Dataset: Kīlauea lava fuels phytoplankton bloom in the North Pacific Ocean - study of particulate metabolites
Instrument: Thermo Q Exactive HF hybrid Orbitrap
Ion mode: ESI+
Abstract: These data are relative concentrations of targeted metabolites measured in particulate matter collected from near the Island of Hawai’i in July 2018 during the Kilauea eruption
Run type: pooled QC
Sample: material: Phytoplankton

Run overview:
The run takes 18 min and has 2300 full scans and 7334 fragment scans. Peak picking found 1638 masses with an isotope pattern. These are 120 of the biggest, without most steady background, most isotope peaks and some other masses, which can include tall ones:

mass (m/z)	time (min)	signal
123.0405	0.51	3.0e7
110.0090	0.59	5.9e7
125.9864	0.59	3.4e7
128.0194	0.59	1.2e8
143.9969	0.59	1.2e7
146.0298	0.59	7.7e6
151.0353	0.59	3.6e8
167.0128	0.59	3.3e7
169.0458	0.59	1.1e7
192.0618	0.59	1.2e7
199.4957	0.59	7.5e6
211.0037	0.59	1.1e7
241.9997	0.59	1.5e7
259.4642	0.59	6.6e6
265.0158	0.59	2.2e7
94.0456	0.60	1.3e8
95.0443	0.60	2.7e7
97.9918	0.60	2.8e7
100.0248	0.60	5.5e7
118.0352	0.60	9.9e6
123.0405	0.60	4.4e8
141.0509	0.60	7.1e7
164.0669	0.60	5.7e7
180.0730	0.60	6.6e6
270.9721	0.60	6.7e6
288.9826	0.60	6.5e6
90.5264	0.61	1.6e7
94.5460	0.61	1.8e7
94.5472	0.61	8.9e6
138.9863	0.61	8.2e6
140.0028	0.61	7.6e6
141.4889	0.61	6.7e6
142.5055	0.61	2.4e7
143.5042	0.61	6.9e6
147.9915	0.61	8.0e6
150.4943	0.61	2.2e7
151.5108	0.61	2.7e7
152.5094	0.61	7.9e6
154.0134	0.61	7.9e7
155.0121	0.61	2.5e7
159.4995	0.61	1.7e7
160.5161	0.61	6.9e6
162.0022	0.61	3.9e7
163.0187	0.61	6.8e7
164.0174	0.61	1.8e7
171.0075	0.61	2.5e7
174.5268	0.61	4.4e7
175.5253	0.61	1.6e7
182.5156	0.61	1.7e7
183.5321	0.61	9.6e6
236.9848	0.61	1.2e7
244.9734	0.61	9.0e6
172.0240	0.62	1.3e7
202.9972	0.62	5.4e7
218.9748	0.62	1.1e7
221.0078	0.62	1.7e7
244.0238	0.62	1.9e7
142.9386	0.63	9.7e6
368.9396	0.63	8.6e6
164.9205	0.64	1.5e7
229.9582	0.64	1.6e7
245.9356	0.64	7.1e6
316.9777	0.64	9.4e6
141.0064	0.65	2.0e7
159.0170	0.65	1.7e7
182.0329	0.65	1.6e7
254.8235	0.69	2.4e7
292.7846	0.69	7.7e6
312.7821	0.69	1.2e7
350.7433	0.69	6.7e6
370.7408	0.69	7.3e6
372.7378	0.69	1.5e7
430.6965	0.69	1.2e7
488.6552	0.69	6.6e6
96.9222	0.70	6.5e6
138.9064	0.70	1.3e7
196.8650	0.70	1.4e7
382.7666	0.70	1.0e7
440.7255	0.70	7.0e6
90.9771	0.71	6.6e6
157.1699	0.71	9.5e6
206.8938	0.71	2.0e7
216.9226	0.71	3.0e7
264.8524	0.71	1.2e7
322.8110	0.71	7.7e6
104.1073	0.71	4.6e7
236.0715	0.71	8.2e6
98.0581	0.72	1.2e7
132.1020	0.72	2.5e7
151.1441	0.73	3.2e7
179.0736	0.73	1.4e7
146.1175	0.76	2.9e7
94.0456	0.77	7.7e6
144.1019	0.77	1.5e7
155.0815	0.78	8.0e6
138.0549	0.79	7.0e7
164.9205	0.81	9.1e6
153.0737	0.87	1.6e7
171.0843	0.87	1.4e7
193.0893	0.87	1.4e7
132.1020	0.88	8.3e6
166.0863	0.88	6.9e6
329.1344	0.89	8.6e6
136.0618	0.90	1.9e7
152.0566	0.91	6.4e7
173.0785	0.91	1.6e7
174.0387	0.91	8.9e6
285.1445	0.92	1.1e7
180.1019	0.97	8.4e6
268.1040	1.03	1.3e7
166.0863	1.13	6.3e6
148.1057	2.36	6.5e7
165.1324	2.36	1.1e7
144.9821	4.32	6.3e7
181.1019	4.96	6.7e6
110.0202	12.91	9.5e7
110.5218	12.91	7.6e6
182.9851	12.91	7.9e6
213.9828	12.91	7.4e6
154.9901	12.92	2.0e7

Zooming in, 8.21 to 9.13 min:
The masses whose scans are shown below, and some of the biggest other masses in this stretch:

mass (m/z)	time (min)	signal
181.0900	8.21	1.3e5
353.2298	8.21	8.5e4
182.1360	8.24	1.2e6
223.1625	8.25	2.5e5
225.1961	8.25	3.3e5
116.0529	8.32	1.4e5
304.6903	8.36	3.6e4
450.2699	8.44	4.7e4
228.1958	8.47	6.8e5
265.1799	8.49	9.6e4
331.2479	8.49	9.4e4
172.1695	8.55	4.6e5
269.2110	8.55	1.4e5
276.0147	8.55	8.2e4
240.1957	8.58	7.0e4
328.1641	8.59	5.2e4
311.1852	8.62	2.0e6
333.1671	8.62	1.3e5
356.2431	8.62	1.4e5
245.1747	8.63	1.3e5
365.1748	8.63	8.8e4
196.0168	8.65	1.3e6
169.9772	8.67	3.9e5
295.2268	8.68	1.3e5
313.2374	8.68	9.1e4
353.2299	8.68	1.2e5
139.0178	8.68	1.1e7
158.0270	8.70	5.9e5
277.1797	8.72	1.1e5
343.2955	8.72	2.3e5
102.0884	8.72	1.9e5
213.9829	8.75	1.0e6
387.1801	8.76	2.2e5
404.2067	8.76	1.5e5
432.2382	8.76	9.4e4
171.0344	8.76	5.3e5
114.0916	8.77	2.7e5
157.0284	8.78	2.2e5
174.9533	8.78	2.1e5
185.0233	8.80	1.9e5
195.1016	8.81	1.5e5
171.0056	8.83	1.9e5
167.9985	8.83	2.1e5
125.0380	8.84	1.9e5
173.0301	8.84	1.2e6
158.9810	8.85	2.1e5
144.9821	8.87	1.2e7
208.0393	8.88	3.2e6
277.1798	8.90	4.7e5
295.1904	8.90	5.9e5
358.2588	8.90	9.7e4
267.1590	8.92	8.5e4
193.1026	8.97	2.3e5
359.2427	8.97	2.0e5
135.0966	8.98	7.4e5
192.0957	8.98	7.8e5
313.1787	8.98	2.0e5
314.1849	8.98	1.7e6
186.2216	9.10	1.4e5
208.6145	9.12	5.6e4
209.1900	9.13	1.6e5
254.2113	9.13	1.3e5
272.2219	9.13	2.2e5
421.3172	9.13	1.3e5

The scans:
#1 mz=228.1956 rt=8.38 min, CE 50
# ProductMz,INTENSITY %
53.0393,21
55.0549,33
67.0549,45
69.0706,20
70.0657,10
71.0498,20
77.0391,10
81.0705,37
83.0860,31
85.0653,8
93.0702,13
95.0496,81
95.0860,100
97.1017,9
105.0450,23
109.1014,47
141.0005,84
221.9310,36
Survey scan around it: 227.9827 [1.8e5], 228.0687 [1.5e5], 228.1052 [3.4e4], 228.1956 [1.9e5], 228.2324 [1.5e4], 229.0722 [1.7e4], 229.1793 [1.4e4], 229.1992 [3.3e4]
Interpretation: Ion C13H26NO2+, likely [M+NH4]+ of C13H22O2; structure open.
Peak formulas, by exact mass: m/z 53.0393 C4H5+ (loss of C9H21NO2); m/z 55.0549 C4H7+ (loss of C9H19NO2); m/z 67.0549 C5H7+ (loss of C8H19NO2); m/z 69.0706 C5H9+ (loss of C8H17NO2); m/z 71.0498 C4H7O+ (loss of C9H19NO); m/z 77.0391 C6H5+; m/z 81.0705 C6H9+ (loss of C7H17NO2); m/z 83.0860 C6H11+ (loss of C7H15NO2); m/z 85.0653 C5H9O+ (loss of C8H17NO); m/z 93.0702 C7H9+; m/z 95.0496 C6H7O+; m/z 95.0860 C7H11+ (loss of C6H15NO2); m/z 97.1017 C7H13+ (loss of C6H13NO2); m/z 109.1014 C8H13+ (loss of C5H13NO2)

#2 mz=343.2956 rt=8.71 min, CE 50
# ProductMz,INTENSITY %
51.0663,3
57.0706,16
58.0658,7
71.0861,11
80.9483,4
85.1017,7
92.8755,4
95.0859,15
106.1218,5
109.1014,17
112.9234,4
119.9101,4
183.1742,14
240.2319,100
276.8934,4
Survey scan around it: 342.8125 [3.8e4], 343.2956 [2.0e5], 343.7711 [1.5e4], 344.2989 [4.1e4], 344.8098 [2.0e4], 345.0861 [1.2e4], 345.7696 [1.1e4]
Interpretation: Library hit: Lauramidopropyl betaine; C19H38N2O3; [M+H]+; CCCCCCCCCCCC(=O)NCCC[N+](C)(C)CC(=O)[O-]. Chain isomers are possible.
Peak formulas, by exact mass: m/z 57.0706 C4H9+; m/z 58.0658 C3H8N+; m/z 71.0861 C5H11+; m/z 85.1017 C6H13+; m/z 95.0859 C7H11+; m/z 109.1014 C8H13+; m/z 183.1742 C12H23O+ (loss of C7H16N2O2)

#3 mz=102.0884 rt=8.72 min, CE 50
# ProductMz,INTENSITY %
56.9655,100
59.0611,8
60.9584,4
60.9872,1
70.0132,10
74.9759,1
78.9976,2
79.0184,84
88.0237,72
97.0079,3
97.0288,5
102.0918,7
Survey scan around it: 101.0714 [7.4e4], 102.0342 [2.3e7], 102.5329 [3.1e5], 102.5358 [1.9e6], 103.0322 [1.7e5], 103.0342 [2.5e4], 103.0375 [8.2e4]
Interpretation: Unassigned. The spectrum may be mixed.

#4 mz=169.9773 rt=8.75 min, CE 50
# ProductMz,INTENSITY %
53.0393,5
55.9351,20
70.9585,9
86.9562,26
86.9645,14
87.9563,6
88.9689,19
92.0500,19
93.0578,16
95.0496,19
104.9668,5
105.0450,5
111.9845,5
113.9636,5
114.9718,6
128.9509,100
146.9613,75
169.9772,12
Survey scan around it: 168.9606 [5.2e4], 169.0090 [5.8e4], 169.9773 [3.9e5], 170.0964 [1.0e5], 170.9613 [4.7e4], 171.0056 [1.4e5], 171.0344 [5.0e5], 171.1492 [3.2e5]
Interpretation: Likely inorganic or metal-containing ion.

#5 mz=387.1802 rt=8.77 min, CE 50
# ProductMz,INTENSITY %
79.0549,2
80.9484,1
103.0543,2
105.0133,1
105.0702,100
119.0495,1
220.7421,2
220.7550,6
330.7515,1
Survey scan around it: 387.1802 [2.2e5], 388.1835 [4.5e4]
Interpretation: Ion formula probably C22H27O6+.
Peak formulas, by exact mass: m/z 105.0702 C8H9+

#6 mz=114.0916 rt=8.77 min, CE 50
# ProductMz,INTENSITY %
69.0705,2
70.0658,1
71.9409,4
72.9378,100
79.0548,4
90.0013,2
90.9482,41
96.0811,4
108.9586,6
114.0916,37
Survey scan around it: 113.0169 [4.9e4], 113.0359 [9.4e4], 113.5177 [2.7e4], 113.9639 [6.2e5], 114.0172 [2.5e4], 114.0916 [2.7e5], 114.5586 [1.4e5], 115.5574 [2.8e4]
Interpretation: Ion formula probably C6H12NO+. Some main peaks are unassigned, so the spectrum may be mixed. The spectrum may be mixed.

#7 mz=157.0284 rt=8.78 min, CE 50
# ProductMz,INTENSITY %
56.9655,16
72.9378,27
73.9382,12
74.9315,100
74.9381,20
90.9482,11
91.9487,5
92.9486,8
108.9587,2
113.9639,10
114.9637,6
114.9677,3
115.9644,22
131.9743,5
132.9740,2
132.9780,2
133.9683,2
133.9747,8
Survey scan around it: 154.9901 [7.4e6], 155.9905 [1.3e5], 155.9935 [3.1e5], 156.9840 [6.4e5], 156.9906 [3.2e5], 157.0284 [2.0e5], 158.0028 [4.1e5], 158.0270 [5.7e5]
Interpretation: Likely inorganic or metal-containing ion. The spectrum may be mixed.

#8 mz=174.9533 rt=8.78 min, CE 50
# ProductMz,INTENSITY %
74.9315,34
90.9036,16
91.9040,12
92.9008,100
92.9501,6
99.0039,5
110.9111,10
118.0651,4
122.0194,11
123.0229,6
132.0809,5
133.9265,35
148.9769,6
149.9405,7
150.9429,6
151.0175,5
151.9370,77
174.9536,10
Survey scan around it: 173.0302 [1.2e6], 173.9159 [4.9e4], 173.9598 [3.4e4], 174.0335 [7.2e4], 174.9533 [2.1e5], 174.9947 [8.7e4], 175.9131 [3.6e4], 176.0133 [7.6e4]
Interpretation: Likely inorganic or metal-containing ion.

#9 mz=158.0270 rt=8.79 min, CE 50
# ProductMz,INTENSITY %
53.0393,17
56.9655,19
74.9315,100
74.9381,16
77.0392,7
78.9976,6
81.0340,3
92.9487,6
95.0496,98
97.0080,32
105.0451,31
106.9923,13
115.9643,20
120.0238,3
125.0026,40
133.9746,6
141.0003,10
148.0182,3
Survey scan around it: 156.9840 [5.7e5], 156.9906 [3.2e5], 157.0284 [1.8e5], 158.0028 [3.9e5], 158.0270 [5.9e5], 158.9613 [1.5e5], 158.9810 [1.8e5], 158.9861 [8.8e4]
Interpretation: Ion formula C6H8NO2S+; adduct and structure open. Some main peaks are unassigned, so the spectrum may be mixed.

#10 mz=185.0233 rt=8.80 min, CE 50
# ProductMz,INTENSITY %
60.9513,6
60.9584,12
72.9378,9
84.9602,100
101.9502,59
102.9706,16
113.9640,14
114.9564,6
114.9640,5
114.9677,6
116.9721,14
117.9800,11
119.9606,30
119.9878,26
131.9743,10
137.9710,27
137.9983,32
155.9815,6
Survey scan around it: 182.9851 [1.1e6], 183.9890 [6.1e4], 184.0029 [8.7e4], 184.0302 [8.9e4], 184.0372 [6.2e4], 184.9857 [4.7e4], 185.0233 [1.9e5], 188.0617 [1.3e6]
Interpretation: Likely inorganic or metal-containing ion.

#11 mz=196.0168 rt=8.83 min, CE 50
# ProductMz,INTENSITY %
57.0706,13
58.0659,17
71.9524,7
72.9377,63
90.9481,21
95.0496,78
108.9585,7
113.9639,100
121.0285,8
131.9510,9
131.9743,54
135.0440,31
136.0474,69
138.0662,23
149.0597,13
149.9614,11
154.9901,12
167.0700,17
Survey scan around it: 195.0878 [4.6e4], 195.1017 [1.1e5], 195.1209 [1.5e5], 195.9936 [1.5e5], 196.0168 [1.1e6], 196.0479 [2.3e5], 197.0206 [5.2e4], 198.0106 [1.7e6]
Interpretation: Likely inorganic or metal-containing ion. A better scan would help confirm this.

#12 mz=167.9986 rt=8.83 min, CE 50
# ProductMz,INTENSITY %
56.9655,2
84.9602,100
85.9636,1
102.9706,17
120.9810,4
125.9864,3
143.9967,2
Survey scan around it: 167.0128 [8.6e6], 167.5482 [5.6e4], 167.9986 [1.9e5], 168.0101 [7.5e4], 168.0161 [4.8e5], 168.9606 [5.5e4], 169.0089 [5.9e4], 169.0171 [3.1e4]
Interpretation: Likely inorganic or metal-containing ion. The spectrum may be mixed.

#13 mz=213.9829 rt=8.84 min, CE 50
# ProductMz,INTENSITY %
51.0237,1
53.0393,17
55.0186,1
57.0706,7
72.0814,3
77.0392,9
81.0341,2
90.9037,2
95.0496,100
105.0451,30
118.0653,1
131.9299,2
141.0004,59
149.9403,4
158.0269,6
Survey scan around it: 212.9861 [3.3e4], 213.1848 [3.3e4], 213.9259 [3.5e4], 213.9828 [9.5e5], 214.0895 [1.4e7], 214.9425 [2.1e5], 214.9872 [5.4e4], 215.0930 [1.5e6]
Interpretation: Unknown. The spectrum may be mixed.

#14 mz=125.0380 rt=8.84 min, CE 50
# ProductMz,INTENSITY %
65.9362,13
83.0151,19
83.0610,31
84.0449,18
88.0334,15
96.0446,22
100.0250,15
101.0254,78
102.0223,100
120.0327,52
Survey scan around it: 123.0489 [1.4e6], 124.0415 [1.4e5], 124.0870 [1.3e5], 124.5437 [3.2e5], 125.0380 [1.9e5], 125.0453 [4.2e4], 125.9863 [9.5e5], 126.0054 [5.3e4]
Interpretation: Not annotated. The spectrum may be mixed.

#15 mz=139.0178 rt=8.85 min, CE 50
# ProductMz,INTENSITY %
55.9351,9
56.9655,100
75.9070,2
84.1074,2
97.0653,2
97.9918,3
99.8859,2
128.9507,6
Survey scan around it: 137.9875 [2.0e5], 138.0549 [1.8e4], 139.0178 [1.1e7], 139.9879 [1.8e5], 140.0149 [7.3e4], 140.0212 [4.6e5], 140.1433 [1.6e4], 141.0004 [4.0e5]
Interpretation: Probably not a sample metabolite as such: calcium adduct ion, CaC4H7N2O+.

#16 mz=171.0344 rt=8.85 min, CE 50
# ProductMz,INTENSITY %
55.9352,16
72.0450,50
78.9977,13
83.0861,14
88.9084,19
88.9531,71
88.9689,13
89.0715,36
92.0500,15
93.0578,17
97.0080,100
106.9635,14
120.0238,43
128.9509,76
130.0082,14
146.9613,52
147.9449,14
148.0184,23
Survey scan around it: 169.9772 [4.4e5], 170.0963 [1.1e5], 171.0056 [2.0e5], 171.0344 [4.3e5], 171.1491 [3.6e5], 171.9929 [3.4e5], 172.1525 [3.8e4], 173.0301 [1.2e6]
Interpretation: No confident match or formula. The spectrum may be mixed.

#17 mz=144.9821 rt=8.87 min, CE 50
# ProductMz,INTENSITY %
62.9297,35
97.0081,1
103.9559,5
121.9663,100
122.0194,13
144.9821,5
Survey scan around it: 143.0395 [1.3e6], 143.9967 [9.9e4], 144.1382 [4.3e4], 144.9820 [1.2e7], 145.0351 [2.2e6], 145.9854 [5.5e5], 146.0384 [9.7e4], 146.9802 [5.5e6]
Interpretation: Likely inorganic or metal-containing ion.

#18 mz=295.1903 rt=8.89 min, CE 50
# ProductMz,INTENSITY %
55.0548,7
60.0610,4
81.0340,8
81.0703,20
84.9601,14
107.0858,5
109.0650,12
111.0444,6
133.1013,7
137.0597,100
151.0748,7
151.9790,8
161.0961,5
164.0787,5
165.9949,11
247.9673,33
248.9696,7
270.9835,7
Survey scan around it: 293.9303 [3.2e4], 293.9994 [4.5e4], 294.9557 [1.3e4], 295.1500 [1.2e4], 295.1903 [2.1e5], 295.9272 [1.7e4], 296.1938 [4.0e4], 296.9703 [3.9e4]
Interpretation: Ion formula C17H27O4+; adduct and structure open.
Peak formulas, by exact mass: m/z 55.0548 C4H7+; m/z 81.0340 C5H5O+; m/z 81.0703 C6H9+; m/z 107.0858 C8H11+ (loss of C9H16O4); m/z 109.0650 C7H9O+ (loss of C10H18O3); m/z 111.0444 C6H7O2+ (loss of C11H20O2); m/z 133.1013 C10H13+ (loss of C7H14O4); m/z 137.0597 C8H9O2+ (loss of C9H18O2); m/z 161.0961 C11H13O+ (loss of C6H14O3)

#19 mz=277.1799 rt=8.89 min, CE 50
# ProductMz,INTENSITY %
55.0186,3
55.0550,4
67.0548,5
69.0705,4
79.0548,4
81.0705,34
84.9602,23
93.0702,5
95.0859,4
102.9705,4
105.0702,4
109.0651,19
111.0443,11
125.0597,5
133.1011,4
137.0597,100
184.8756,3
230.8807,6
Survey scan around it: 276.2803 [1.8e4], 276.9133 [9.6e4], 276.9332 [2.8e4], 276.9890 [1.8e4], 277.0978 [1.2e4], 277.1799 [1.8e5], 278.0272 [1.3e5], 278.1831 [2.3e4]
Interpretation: Ion formula C17H25O3+; adduct and structure open.
Peak formulas, by exact mass: m/z 67.0548 C5H7+; m/z 79.0548 C6H7+ (loss of C11H18O3); m/z 81.0705 C6H9+ (loss of C11H16O3); m/z 93.0702 C7H9+ (loss of C10H16O3); m/z 109.0651 C7H9O+ (loss of C10H16O2); m/z 111.0443 C6H7O2+ (loss of C11H18O); m/z 125.0597 C7H9O2+ (loss of C10H16O); m/z 137.0597 C8H9O2+ (loss of C9H16O)

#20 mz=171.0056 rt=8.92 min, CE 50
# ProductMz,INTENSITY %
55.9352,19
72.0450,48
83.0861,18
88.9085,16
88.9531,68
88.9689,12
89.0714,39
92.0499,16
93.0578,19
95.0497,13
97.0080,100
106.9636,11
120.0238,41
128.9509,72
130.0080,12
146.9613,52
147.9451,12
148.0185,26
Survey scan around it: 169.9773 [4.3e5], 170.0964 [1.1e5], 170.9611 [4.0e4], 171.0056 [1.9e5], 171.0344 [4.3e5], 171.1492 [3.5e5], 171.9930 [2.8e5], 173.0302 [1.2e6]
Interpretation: Ion formula probably C8H4NaO3+. This ion alone may not settle the call. Some main peaks are unassigned, so the spectrum may be mixed. The spectrum may be mixed.

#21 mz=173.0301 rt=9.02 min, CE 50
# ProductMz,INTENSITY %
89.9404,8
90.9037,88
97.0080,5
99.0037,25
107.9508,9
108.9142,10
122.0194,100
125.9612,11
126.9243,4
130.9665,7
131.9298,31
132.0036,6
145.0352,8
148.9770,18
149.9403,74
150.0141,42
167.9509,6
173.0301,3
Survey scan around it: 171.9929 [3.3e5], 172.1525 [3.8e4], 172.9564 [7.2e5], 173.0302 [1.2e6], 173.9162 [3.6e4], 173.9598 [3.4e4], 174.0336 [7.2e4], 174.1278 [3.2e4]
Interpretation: Likely inorganic or metal-containing ion.

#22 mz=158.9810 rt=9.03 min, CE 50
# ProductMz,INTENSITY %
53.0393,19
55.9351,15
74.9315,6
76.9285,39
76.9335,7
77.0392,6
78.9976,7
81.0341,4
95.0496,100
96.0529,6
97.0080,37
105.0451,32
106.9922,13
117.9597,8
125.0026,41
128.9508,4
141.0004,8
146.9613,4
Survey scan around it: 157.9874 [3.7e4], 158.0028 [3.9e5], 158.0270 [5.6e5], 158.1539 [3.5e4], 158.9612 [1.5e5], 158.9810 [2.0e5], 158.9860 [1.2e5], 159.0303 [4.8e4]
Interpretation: Not annotated. The spectrum may be mixed.

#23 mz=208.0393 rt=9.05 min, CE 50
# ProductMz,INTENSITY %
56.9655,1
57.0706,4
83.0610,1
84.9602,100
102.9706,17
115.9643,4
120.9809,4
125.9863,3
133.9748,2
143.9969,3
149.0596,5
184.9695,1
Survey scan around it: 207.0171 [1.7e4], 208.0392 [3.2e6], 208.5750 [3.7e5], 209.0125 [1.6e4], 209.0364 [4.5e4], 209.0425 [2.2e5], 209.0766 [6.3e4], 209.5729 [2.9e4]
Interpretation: Probably not a sample metabolite as such: calcium adduct ion, CaC7H10N3O2+.

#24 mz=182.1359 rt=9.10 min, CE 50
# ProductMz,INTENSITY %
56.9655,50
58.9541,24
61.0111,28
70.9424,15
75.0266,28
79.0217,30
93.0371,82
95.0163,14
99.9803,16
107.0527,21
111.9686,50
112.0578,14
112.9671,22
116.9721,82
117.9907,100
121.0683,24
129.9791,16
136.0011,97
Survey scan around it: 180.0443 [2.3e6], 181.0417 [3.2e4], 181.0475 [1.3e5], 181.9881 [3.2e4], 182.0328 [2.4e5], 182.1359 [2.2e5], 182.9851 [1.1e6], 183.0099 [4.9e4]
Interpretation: Not annotated. The spectrum may be mixed.

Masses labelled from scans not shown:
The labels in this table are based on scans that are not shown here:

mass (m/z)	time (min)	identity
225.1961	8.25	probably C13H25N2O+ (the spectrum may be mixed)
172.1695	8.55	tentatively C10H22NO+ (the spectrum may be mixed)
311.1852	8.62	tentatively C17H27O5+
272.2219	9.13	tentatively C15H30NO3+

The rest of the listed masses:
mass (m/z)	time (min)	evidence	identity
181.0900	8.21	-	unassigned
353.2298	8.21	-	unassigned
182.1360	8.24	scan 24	unassigned
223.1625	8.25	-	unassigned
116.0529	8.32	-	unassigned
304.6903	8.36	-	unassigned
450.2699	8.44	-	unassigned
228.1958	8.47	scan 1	probably C13H22O2 [M+NH4]+
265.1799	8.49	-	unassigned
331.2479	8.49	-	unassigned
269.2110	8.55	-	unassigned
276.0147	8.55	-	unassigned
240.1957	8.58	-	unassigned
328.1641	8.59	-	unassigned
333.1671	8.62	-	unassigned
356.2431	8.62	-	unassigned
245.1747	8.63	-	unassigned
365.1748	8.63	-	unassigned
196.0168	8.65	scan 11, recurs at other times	probably an inorganic or metal-containing ion (perhaps background, or a peak's tail)
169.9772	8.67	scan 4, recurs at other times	probably an inorganic or metal-containing ion (perhaps background, or a peak's tail)
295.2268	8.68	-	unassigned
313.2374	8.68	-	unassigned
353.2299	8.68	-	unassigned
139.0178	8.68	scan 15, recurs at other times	probably a calcium adduct ion (perhaps background, or a peak's tail)
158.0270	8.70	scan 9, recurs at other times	probably C6H8NO2S+ (the spectrum may be mixed) (perhaps background, or a peak's tail)
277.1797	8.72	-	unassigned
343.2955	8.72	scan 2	putatively Lauramidopropyl betaine or an isomer, C19H38N2O3 [M+H]+, usually a lab contaminant
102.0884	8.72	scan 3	unassigned
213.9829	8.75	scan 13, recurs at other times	unassigned (perhaps background, or a peak's tail)
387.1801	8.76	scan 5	tentatively C22H27O6+
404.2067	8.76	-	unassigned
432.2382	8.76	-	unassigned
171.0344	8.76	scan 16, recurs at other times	unassigned (perhaps background, or a peak's tail)
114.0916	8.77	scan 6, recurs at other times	tentatively C6H12NO+ (the spectrum may be mixed) (perhaps background, or a peak's tail)
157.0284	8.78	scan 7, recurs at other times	probably an inorganic or metal-containing ion (perhaps background, or a peak's tail)
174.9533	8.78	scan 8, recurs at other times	probably an inorganic or metal-containing ion (perhaps background, or a peak's tail)
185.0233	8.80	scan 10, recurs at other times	probably an inorganic or metal-containing ion (perhaps background, or a peak's tail)
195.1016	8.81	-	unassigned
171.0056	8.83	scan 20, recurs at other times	tentatively C8H4NaO3+ (the spectrum may be mixed) (perhaps background, or a peak's tail)
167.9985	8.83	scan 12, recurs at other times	probably an inorganic or metal-containing ion (perhaps background, or a peak's tail)
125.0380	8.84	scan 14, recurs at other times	unassigned (perhaps background, or a peak's tail)
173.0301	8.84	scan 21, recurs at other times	probably an inorganic or metal-containing ion (perhaps background, or a peak's tail)
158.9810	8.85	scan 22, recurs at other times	unassigned (perhaps background, or a peak's tail)
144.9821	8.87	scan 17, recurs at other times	probably an inorganic or metal-containing ion (perhaps background, or a peak's tail)
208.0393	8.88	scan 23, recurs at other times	probably a calcium adduct ion (perhaps background, or a peak's tail)
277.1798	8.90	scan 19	C17H25O3+
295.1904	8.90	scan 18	C17H27O4+
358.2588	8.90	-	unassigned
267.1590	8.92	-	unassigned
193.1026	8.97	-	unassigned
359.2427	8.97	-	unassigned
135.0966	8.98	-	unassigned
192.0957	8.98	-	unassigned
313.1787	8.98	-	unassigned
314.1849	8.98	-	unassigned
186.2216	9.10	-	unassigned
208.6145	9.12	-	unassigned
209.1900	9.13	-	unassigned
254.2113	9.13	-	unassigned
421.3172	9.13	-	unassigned